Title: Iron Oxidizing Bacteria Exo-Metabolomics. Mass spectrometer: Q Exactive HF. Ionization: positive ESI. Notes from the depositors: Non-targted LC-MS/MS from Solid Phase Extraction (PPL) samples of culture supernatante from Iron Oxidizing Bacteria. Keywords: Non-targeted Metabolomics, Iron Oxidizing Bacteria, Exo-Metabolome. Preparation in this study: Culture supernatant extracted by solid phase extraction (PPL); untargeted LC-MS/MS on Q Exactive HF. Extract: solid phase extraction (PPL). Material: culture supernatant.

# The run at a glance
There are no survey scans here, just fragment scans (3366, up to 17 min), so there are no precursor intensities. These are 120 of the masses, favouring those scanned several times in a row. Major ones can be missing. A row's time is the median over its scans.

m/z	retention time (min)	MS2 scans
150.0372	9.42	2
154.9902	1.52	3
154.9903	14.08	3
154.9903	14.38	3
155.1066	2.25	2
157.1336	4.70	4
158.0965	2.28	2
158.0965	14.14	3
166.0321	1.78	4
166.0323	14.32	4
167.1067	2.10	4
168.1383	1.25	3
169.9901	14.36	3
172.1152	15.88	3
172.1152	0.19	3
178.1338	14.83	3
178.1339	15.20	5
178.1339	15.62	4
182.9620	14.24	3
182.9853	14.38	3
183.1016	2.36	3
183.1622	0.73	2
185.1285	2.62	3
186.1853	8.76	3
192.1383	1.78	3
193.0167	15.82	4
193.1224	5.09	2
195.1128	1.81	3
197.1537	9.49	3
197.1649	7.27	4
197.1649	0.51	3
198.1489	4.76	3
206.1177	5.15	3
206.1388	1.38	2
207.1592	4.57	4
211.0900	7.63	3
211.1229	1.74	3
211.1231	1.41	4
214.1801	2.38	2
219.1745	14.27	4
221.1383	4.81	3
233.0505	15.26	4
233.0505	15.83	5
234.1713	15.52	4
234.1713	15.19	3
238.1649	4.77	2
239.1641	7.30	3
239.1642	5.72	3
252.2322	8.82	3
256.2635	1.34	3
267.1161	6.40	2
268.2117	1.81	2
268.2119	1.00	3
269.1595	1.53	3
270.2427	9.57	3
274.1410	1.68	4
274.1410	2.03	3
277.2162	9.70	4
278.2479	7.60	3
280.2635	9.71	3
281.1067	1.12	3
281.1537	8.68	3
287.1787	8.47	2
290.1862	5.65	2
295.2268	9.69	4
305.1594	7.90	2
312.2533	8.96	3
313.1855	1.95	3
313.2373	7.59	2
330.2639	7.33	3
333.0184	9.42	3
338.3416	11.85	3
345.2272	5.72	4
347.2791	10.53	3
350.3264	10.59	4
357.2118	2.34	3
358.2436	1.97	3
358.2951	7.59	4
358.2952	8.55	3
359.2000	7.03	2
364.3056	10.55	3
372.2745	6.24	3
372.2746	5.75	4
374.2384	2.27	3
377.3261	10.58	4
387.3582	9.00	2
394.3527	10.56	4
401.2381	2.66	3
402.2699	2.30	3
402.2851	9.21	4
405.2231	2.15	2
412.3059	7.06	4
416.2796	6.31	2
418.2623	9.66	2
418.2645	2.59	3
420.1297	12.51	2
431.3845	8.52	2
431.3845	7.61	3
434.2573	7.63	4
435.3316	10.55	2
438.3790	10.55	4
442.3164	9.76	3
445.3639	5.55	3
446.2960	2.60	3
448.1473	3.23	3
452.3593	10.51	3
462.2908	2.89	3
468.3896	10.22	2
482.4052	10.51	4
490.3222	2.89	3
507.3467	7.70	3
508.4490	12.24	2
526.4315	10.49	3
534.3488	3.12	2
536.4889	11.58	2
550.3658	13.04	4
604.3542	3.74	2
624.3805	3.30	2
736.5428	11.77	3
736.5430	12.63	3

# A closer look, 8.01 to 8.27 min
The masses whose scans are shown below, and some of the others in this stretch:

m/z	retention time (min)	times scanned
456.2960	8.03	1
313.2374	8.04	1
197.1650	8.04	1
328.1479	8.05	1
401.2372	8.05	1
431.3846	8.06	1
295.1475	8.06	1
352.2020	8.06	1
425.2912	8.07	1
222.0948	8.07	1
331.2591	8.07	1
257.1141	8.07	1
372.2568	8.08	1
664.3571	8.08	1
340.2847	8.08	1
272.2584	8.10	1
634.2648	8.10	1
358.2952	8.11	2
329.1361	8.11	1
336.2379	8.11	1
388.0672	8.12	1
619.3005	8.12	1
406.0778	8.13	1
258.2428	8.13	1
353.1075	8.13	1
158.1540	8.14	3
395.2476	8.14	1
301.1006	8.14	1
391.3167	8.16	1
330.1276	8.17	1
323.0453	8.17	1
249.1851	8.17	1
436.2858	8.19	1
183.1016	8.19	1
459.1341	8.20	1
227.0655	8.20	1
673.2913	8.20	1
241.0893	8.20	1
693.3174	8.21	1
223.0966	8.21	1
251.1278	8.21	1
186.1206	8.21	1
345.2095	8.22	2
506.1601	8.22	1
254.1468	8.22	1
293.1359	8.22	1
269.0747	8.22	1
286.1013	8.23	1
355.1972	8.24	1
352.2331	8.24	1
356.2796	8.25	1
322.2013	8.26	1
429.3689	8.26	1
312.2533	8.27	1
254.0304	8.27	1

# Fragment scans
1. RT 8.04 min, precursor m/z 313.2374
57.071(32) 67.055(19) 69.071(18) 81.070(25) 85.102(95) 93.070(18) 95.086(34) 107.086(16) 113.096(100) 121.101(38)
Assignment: Ion formula C18H33O4+; adduct and structure open.
Peak formulas, by exact mass: 57.071 = C4H9+; 67.055 = C5H7+; 69.071 = C5H9+; 81.070 = C6H9+; 85.102 = C6H13+; 93.070 = C7H9+; 95.086 = C7H11+; 107.086 = C8H11+; 113.096 = C7H13O+; 121.101 = C9H13+

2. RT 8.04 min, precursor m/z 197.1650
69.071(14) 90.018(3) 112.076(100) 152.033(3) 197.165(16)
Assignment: Ion formula C11H21N2O+; adduct and structure open.
Peak formulas, by exact mass: 69.071 = C5H9+; 112.076 = C6H10NO+; 197.165 = C11H21N2O+ (precursor)

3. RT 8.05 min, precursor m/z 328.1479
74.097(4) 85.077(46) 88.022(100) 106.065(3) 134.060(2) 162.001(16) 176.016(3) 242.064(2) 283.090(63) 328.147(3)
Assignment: Formula C18H21N3OS ([M+H]+), rings plus double bonds: 10. No structure assigned.
Peak formulas, by exact mass: 85.077 = C4H9N2+; 88.022 = C3H6NS+; 283.090 = C16H15N2OS+; 328.147 = C18H22N3OS+ (precursor)

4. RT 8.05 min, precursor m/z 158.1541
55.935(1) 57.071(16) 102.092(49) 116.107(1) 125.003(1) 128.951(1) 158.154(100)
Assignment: Likely formula C9H19NO ([M+H]+, ion C9H20NO+).
Peak formulas, by exact mass: 57.071 = C4H9+; 102.092 = C5H12NO+; 158.154 = C9H20NO+ (precursor)

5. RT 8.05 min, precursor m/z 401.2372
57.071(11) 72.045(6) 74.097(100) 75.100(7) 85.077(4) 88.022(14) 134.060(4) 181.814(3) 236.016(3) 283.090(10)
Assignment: Tentative formulas, best first: C22H33N4OS+ 0.59. If right, neutral C22H32N4OS, [M+H]+. Assuming C22H33N4OS+: fragments: 134.060 C8H8NO+, 88.022 C3H6NS+, 74.097 C4H12N+, 72.045 C3H6NO+, 57.071 C4H9+. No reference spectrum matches.

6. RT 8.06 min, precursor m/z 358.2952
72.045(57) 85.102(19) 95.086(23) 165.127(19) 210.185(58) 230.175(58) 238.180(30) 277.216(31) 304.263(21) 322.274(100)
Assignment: Ion formula C20H40NO4+; adduct and structure open.
Peak formulas, by exact mass: 72.045 = C3H6NO+; 85.102 = C6H13+; 95.086 = C7H11+; 165.127 = C11H17O+; 210.185 = C13H24NO+; 230.175 = C12H24NO3+; 277.216 = C18H29O2+

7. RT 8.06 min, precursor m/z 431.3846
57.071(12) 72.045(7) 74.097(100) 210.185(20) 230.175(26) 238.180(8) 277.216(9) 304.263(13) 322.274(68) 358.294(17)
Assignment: By mass alone: 74.097 C4H12N+, 72.045 C3H6NO+. Tentative formulas, best first: C24H51N2O4+ 0.29. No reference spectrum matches.

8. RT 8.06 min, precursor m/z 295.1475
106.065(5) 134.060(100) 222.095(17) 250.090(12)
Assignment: Neutral losses: C2H7N to 250.090. Tentative formulas, best first: C15H23N2O2S+ 0.88. If right, neutral C15H22N2O2S, [M+H]+. Assuming C15H23N2O2S+: fragments: 250.090 C13H16NO2S+, 222.095 C12H16NOS+, 134.060 C8H8NO+, 106.065 C7H8N+. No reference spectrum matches.

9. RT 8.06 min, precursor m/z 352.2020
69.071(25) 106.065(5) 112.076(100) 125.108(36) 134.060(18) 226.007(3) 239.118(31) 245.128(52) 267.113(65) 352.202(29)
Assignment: Ion formula C21H26N3O2+; adduct and structure open.
Peak formulas, by exact mass: 69.071 = C5H9+; 106.065 = C7H8N+; 112.076 = C6H10NO+; 125.108 = C7H13N2+; 134.060 = C8H8NO+; 239.118 = C15H15N2O+; 245.128 = C14H17N2O2+; 267.113 = C16H15N2O2+; 352.202 = C21H26N3O2+ (precursor)

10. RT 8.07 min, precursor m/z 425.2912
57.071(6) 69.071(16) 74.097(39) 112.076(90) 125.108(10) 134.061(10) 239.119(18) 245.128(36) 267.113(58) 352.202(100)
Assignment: By mass alone: 125.108 C7H13N2+, 112.076 C6H10NO+, 74.097 C4H12N+. No confident formula. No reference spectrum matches.

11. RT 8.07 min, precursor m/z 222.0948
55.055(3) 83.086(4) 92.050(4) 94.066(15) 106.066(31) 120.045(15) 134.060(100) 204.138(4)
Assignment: Tentative composition C12H16NOS+.
Peak formulas, by exact mass: 94.066 = C6H8N+; 106.066 = C7H8N+; 120.045 = C7H6NO+; 134.060 = C8H8NO+

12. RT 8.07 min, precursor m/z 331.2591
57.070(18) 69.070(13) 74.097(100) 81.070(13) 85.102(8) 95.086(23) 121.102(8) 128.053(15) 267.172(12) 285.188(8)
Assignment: By mass alone: 121.102 C9H13+, 95.086 C7H11+, 85.102 C6H13+, 81.070 C6H9+, 74.097 C4H12N+, 69.070 C5H9+, 57.070 C4H9+. Tentative formulas, best first: C17H35N2O4+ 0.49. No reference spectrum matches.

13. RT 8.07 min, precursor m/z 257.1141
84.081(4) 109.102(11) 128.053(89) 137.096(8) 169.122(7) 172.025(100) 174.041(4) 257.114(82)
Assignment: [M+H]+ of C12H20N2S2; best candidate, uncertain: 1,2-di(piperidin-1-yl)ethane-1,2-dithione, S=C(C(=S)N1CCCCC1)N1CCCCC1.
Peak formulas, by exact mass: 84.081 = C5H10N+; 109.102 = C8H13+; 128.053 = C6H10NS+; 172.025 = C7H10NS2+; 174.041 = C7H12NS2+; 257.114 = C12H21N2S2+ (precursor)
Chance of each structure for C12H20N2S2 [M+H]+: 1,2-di(piperidin-1-yl)ethane-1,2-dithione, S=C(C(=S)N1CCCCC1)N1CCCCC1 (56%); other (44%)

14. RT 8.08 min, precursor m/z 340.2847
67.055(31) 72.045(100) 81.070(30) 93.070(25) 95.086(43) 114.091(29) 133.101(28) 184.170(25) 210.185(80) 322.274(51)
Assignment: Ion formula C20H38NO3+; adduct and structure open.
Peak formulas, by exact mass: 67.055 = C5H7+; 72.045 = C3H6NO+; 81.070 = C6H9+; 93.070 = C7H9+; 95.086 = C7H11+; 114.091 = C6H12NO+; 133.101 = C10H13+; 184.170 = C11H22NO+; 210.185 = C13H24NO+; 322.274 = C20H36NO2+

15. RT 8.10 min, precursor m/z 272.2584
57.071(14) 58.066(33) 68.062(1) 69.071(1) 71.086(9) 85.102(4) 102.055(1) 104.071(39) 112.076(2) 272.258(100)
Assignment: Likely 2-(Dodecyldimethylammonio)acetate, CCCCCCCCCCCC[N+](C)(C)CC(=O)[O-] or a close isomer (C16H33NO2, [M+H]+).
Peak formulas, by exact mass: 57.071 = C4H9+; 58.066 = C3H8N+; 71.086 = C5H11+; 85.102 = C6H13+; 104.071 = C4H10NO2+; 112.076 = C6H10NO+; 272.258 = C16H34NO2+ (precursor)

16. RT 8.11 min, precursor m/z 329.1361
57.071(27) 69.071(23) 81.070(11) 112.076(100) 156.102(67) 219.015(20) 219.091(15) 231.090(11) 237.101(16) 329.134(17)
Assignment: By mass alone: 156.102 C8H14NO2+, 112.076 C6H10NO+, 81.070 C6H9+. No confident formula. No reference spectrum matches.

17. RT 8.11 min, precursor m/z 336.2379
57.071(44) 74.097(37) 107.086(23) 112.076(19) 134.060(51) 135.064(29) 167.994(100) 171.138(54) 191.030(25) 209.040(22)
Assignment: Tentative composition C16H34NO6+. This spectrum alone may not be enough to confirm it.
Peak formulas, by exact mass: 57.071 = C4H9+; 74.097 = C4H12N+; 107.086 = C8H11+; 112.076 = C6H10NO+; 134.060 = C8H8NO+; 171.138 = C10H19O2+

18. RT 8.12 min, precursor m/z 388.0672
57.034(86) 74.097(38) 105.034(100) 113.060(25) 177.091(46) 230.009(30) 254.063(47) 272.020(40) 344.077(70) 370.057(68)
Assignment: Neutral losses: H2O to 370.057, CO2 to 344.077. By mass alone: 113.060 C6H9O2+, 74.097 C4H12N+. No confident formula. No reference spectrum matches.

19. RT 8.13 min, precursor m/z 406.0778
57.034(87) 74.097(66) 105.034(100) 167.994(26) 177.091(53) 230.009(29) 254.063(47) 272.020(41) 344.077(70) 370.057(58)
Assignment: Neutral losses: 2 H2O to 370.057. By mass alone: 74.097 C4H12N+. No confident formula. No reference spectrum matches.

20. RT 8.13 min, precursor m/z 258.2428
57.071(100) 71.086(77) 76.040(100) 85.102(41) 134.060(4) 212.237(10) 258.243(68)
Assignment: Likely formula C15H31NO2 ([M+H]+, ion C15H32NO2+).
Peak formulas, by exact mass: 57.071 = C4H9+; 71.086 = C5H11+; 76.040 = C2H6NO2+; 85.102 = C6H13+; 212.237 = C14H30N+; 258.243 = C15H32NO2+ (precursor)

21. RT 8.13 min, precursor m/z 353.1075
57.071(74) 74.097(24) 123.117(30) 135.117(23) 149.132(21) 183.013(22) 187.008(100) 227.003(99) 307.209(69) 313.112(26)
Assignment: By mass alone: 149.132 C11H17+, 135.117 C10H15+, 123.117 C9H15+, 74.097 C4H12N+. No confident formula. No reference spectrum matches.

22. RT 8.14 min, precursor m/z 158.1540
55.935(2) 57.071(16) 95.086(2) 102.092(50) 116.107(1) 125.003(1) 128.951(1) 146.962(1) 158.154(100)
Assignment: Likely formula C9H19NO ([M+H]+, ion C9H20NO+).
Peak formulas, by exact mass: 57.071 = C4H9+; 95.086 = C7H11+; 102.092 = C5H12NO+; 158.154 = C9H20NO+ (precursor)

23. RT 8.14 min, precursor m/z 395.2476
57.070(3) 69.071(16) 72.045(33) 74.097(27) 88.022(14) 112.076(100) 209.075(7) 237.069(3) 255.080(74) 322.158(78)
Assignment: By mass alone: 112.076 C6H10NO+, 74.097 C4H12N+, 72.045 C3H6NO+, 69.071 C5H9+. No confident formula. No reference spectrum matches.

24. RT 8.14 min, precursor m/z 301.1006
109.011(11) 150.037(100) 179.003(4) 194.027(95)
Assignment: Tentative composition C16H17N2O2S+.
Peak formulas, by exact mass: 109.011 = C6H5S+; 150.037 = C8H8NS+; 194.027 = C9H8NO2S+
Chance of each structure for C16H16N2O2S [M+H]+: CN(C(=S)N(C)c1ccc(C(=O)O)cc1)c1ccccc1 (in silico) (11%); other (89%)

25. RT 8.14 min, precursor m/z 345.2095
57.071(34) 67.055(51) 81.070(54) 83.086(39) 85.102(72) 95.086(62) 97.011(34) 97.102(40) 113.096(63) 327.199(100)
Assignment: Ion C18H33O4S+; neutral C18H32O4S, RDBE 3; structure open.
Peak formulas, by exact mass: 57.071 = C4H9+; 67.055 = C5H7+; 81.070 = C6H9+; 83.086 = C6H11+; 85.102 = C6H13+; 95.086 = C7H11+; 97.011 = C5H5S+; 97.102 = C7H13+; 113.096 = C7H13O+; 327.199 = C18H31O3S+

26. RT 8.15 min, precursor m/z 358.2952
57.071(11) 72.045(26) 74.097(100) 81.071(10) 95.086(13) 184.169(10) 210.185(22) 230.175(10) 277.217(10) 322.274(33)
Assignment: Ion formula C20H40NO4+; adduct and structure open.
Peak formulas, by exact mass: 57.071 = C4H9+; 72.045 = C3H6NO+; 74.097 = C4H12N+; 81.071 = C6H9+; 95.086 = C7H11+; 184.169 = C11H22NO+; 230.175 = C12H24NO3+; 277.217 = C18H29O2+

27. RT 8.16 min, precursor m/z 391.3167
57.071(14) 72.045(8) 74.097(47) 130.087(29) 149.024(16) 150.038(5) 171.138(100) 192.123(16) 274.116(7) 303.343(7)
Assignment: Tentative formulas, best first: C20H43N2O5+ 0.86. Assuming C20H43N2O5+: assigned product ions: 192.123 C8H18NO4+, 171.138 C10H19O2+, 130.087 C6H12NO2+, 74.097 C4H12N+, 72.045 C3H6NO+, 57.071 C4H9+. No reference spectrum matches.

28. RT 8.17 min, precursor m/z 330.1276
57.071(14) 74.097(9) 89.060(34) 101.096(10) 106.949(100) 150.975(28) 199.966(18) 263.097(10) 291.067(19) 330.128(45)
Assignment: [M+NH4]+ of C12H25BrO4; a weak lead is 1-[2-[2-[2-(2-bromoethoxy)ethoxy]ethoxy]ethoxy]butane, CCCCOCCOCCOCCOCCBr or something close to it.
Peak formulas, by exact mass: 57.071 = C4H9+; 89.060 = C4H9O2+; 101.096 = C6H13O+; 106.949 = C2H4Br+; 150.975 = C4H8BrO+; 330.128 = C12H29BrNO4+ (precursor)
Chance of each structure for C12H25BrO4 [M+NH4]+: 1-[2-[2-[2-(2-bromoethoxy)ethoxy]ethoxy]ethoxy]butane, CCCCOCCOCCOCCOCCBr (37%); other (63%)

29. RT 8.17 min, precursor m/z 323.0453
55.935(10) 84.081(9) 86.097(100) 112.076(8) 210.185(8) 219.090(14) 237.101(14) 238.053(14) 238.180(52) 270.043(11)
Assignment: By mass alone: 112.076 C6H10NO+, 86.097 C5H12N+, 84.081 C5H10N+. No confident formula. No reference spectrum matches.

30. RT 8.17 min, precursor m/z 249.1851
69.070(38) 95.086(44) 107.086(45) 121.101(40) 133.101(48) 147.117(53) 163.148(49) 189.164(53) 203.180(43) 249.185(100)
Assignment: Ion formula C16H25O2+; adduct and structure open.
Peak formulas, by exact mass: 69.070 = C5H9+; 95.086 = C7H11+; 107.086 = C8H11+; 121.101 = C9H13+; 133.101 = C10H13+; 147.117 = C11H15+; 163.148 = C12H19+; 189.164 = C14H21+; 203.180 = C15H23+; 249.185 = C16H25O2+ (precursor)

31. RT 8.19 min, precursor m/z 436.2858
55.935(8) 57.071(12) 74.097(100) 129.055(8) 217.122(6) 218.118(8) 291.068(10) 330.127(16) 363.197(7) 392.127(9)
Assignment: By mass alone: 129.055 C6H9O3+, 74.097 C4H12N+. Tentative formulas, best first: C28H38NO3+ 0.09. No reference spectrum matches.

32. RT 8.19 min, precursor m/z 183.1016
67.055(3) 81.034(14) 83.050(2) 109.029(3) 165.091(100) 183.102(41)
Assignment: Likely formula C10H14O3 ([M+H]+, ion C10H15O3+).
Peak formulas, by exact mass: 81.034 = C5H5O+; 165.091 = C10H13O2+; 183.102 = C10H15O3+ (precursor)

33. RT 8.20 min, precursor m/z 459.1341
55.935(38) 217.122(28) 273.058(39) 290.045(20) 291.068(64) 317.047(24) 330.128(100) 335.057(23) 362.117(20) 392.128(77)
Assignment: No confident formula. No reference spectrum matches.

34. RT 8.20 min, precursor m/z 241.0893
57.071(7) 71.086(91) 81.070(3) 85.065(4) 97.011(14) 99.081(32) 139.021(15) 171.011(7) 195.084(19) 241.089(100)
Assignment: Likely formula C12H16O3S ([M+H]+, ion C12H17O3S+).
Peak formulas, by exact mass: 57.071 = C4H9+; 71.086 = C5H11+; 85.065 = C5H9O+; 97.011 = C5H5S+; 99.081 = C6H11O+; 139.021 = C7H7OS+; 171.011 = C7H7O3S+; 195.084 = C11H15OS+; 241.089 = C12H17O3S+ (precursor)

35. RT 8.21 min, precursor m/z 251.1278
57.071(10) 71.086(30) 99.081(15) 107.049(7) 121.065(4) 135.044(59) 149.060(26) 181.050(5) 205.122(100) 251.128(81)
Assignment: Likely formula C14H18O4 ([M+H]+, ion C14H19O4+).
Peak formulas, by exact mass: 57.071 = C4H9+; 71.086 = C5H11+; 99.081 = C6H11O+; 107.049 = C7H7O+; 121.065 = C8H9O+; 135.044 = C8H7O2+; 149.060 = C9H9O2+; 181.050 = C9H9O4+; 205.122 = C13H17O2+; 251.128 = C14H19O4+ (precursor)

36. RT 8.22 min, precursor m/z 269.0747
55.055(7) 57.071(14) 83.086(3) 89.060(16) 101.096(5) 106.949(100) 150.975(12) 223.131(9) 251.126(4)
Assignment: Likely formula C10H21BrO3 ([M+H]+, ion C10H22BrO3+).
Peak formulas, by exact mass: 55.055 = C4H7+; 57.071 = C4H9+; 89.060 = C4H9O2+; 101.096 = C6H13O+; 106.949 = C2H4Br+; 150.975 = C4H8BrO+
Chance of each structure for C10H21BrO3 [M+H]+: 1-[2-[2-(2-bromoethoxy)ethoxy]ethoxy]butane, CCCCOCCOCCOCCBr (41%); other (59%)

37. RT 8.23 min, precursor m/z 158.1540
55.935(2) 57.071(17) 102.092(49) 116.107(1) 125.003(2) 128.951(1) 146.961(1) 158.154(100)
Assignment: Likely formula C9H19NO ([M+H]+, ion C9H20NO+).
Peak formulas, by exact mass: 57.071 = C4H9+; 102.092 = C5H12NO+; 158.154 = C9H20NO+ (precursor)

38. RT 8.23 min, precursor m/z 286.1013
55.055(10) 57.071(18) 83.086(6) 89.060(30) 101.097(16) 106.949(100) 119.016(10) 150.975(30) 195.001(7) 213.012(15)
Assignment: Appears at about the same time as scan 36, and together they fit one molecule, C10H21BrO3, as [M+H]+ there and [M+NH4]+ here. [M+NH4]+ of C10H21BrO3; a weak lead is 1-[2-[2-(2-bromoethoxy)ethoxy]ethoxy]butane, CCCCOCCOCCOCCBr or something close to it. Class: Organooxygen compounds.
Peak formulas, by exact mass: 55.055 = C4H7+; 57.071 = C4H9+; 83.086 = C6H11+; 89.060 = C4H9O2+; 101.097 = C6H13O+; 106.949 = C2H4Br+; 150.975 = C4H8BrO+; 213.012 = C6H14BrO3+
Chance of each structure for C10H21BrO3 [M+NH4]+: 1-[2-[2-(2-bromoethoxy)ethoxy]ethoxy]butane, CCCCOCCOCCOCCBr (37%); other (63%)

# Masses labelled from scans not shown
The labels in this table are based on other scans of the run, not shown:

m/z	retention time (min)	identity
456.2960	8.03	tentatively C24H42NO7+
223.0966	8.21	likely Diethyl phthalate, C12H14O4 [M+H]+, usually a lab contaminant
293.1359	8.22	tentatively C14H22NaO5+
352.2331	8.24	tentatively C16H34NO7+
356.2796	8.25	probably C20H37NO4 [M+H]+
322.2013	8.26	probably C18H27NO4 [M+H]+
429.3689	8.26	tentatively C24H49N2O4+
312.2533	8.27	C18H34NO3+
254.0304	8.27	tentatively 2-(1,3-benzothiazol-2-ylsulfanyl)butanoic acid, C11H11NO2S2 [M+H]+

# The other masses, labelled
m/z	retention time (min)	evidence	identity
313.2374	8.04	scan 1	C18H33O4+
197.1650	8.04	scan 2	C11H21N2O+
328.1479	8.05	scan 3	probably C18H21N3OS [M+H]+
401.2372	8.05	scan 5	unassigned
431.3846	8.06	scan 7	unassigned
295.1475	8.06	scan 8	unassigned
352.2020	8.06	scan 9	C21H26N3O2+
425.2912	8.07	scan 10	unassigned
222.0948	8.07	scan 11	tentatively C12H16NOS+
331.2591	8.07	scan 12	unassigned
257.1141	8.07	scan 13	tentatively 1,2-di(piperidin-1-yl)ethane-1,2-dithione, C12H20N2S2 [M+H]+
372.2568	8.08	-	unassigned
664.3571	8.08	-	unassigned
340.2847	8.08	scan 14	C20H38NO3+
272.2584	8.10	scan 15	likely 2-(Dodecyldimethylammonio)acetate or an isomer, C16H33NO2 [M+H]+, usually a lab contaminant
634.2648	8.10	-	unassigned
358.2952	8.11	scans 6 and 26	C20H40NO4+
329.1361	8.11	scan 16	unassigned
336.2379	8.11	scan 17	tentatively C16H34NO6+
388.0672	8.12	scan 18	unassigned
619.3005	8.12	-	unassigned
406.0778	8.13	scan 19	unassigned
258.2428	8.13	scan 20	probably C15H31NO2 [M+H]+
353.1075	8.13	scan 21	unassigned
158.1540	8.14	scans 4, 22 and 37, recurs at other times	probably C9H19NO [M+H]+ (perhaps background, or a peak's tail)
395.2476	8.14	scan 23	unassigned
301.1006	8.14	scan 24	tentatively C16H17N2O2S+
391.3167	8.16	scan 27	unassigned
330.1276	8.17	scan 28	tentatively 1-[2-[2-[2-(2-bromoethoxy)ethoxy]ethoxy]ethoxy]butane or an isomer, C12H25BrO4 [M+NH4]+, usually a lab contaminant
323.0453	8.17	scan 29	unassigned
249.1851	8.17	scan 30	C16H25O2+
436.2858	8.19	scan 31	unassigned
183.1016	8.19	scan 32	probably C10H14O3 [M+H]+
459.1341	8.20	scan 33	unassigned
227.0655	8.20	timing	probably [M+2Na-H]+ of the molecule that gives 183.1016 (C10H14O3)
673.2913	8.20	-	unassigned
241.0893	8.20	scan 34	probably C12H16O3S [M+H]+
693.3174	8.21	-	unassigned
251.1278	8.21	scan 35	probably C14H18O4 [M+H]+
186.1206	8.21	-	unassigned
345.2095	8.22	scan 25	C18H33O4S+
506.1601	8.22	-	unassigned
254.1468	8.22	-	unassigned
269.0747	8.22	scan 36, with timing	probably [M+H]+ of the molecule that gives 286.1013 (tentatively 1-[2-[2-(2-bromoethoxy)ethoxy]ethoxy]butane or an isomer)
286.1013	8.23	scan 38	tentatively 1-[2-[2-(2-bromoethoxy)ethoxy]ethoxy]butane or an isomer, C10H21BrO3 [M+NH4]+
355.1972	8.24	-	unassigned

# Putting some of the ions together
- At 8.19 min, 2 masses probably come from one molecule, C10H14O3: 183.1016 [M+H]+ and 227.0655 [M+2Na-H]+.
- At 8.23 min, 2 masses probably come from one molecule, tentatively 1-[2-[2-(2-bromoethoxy)ethoxy]ethoxy]butane or an isomer (C10H21BrO3): 286.1013 [M+NH4]+ and 269.0747 [M+H]+.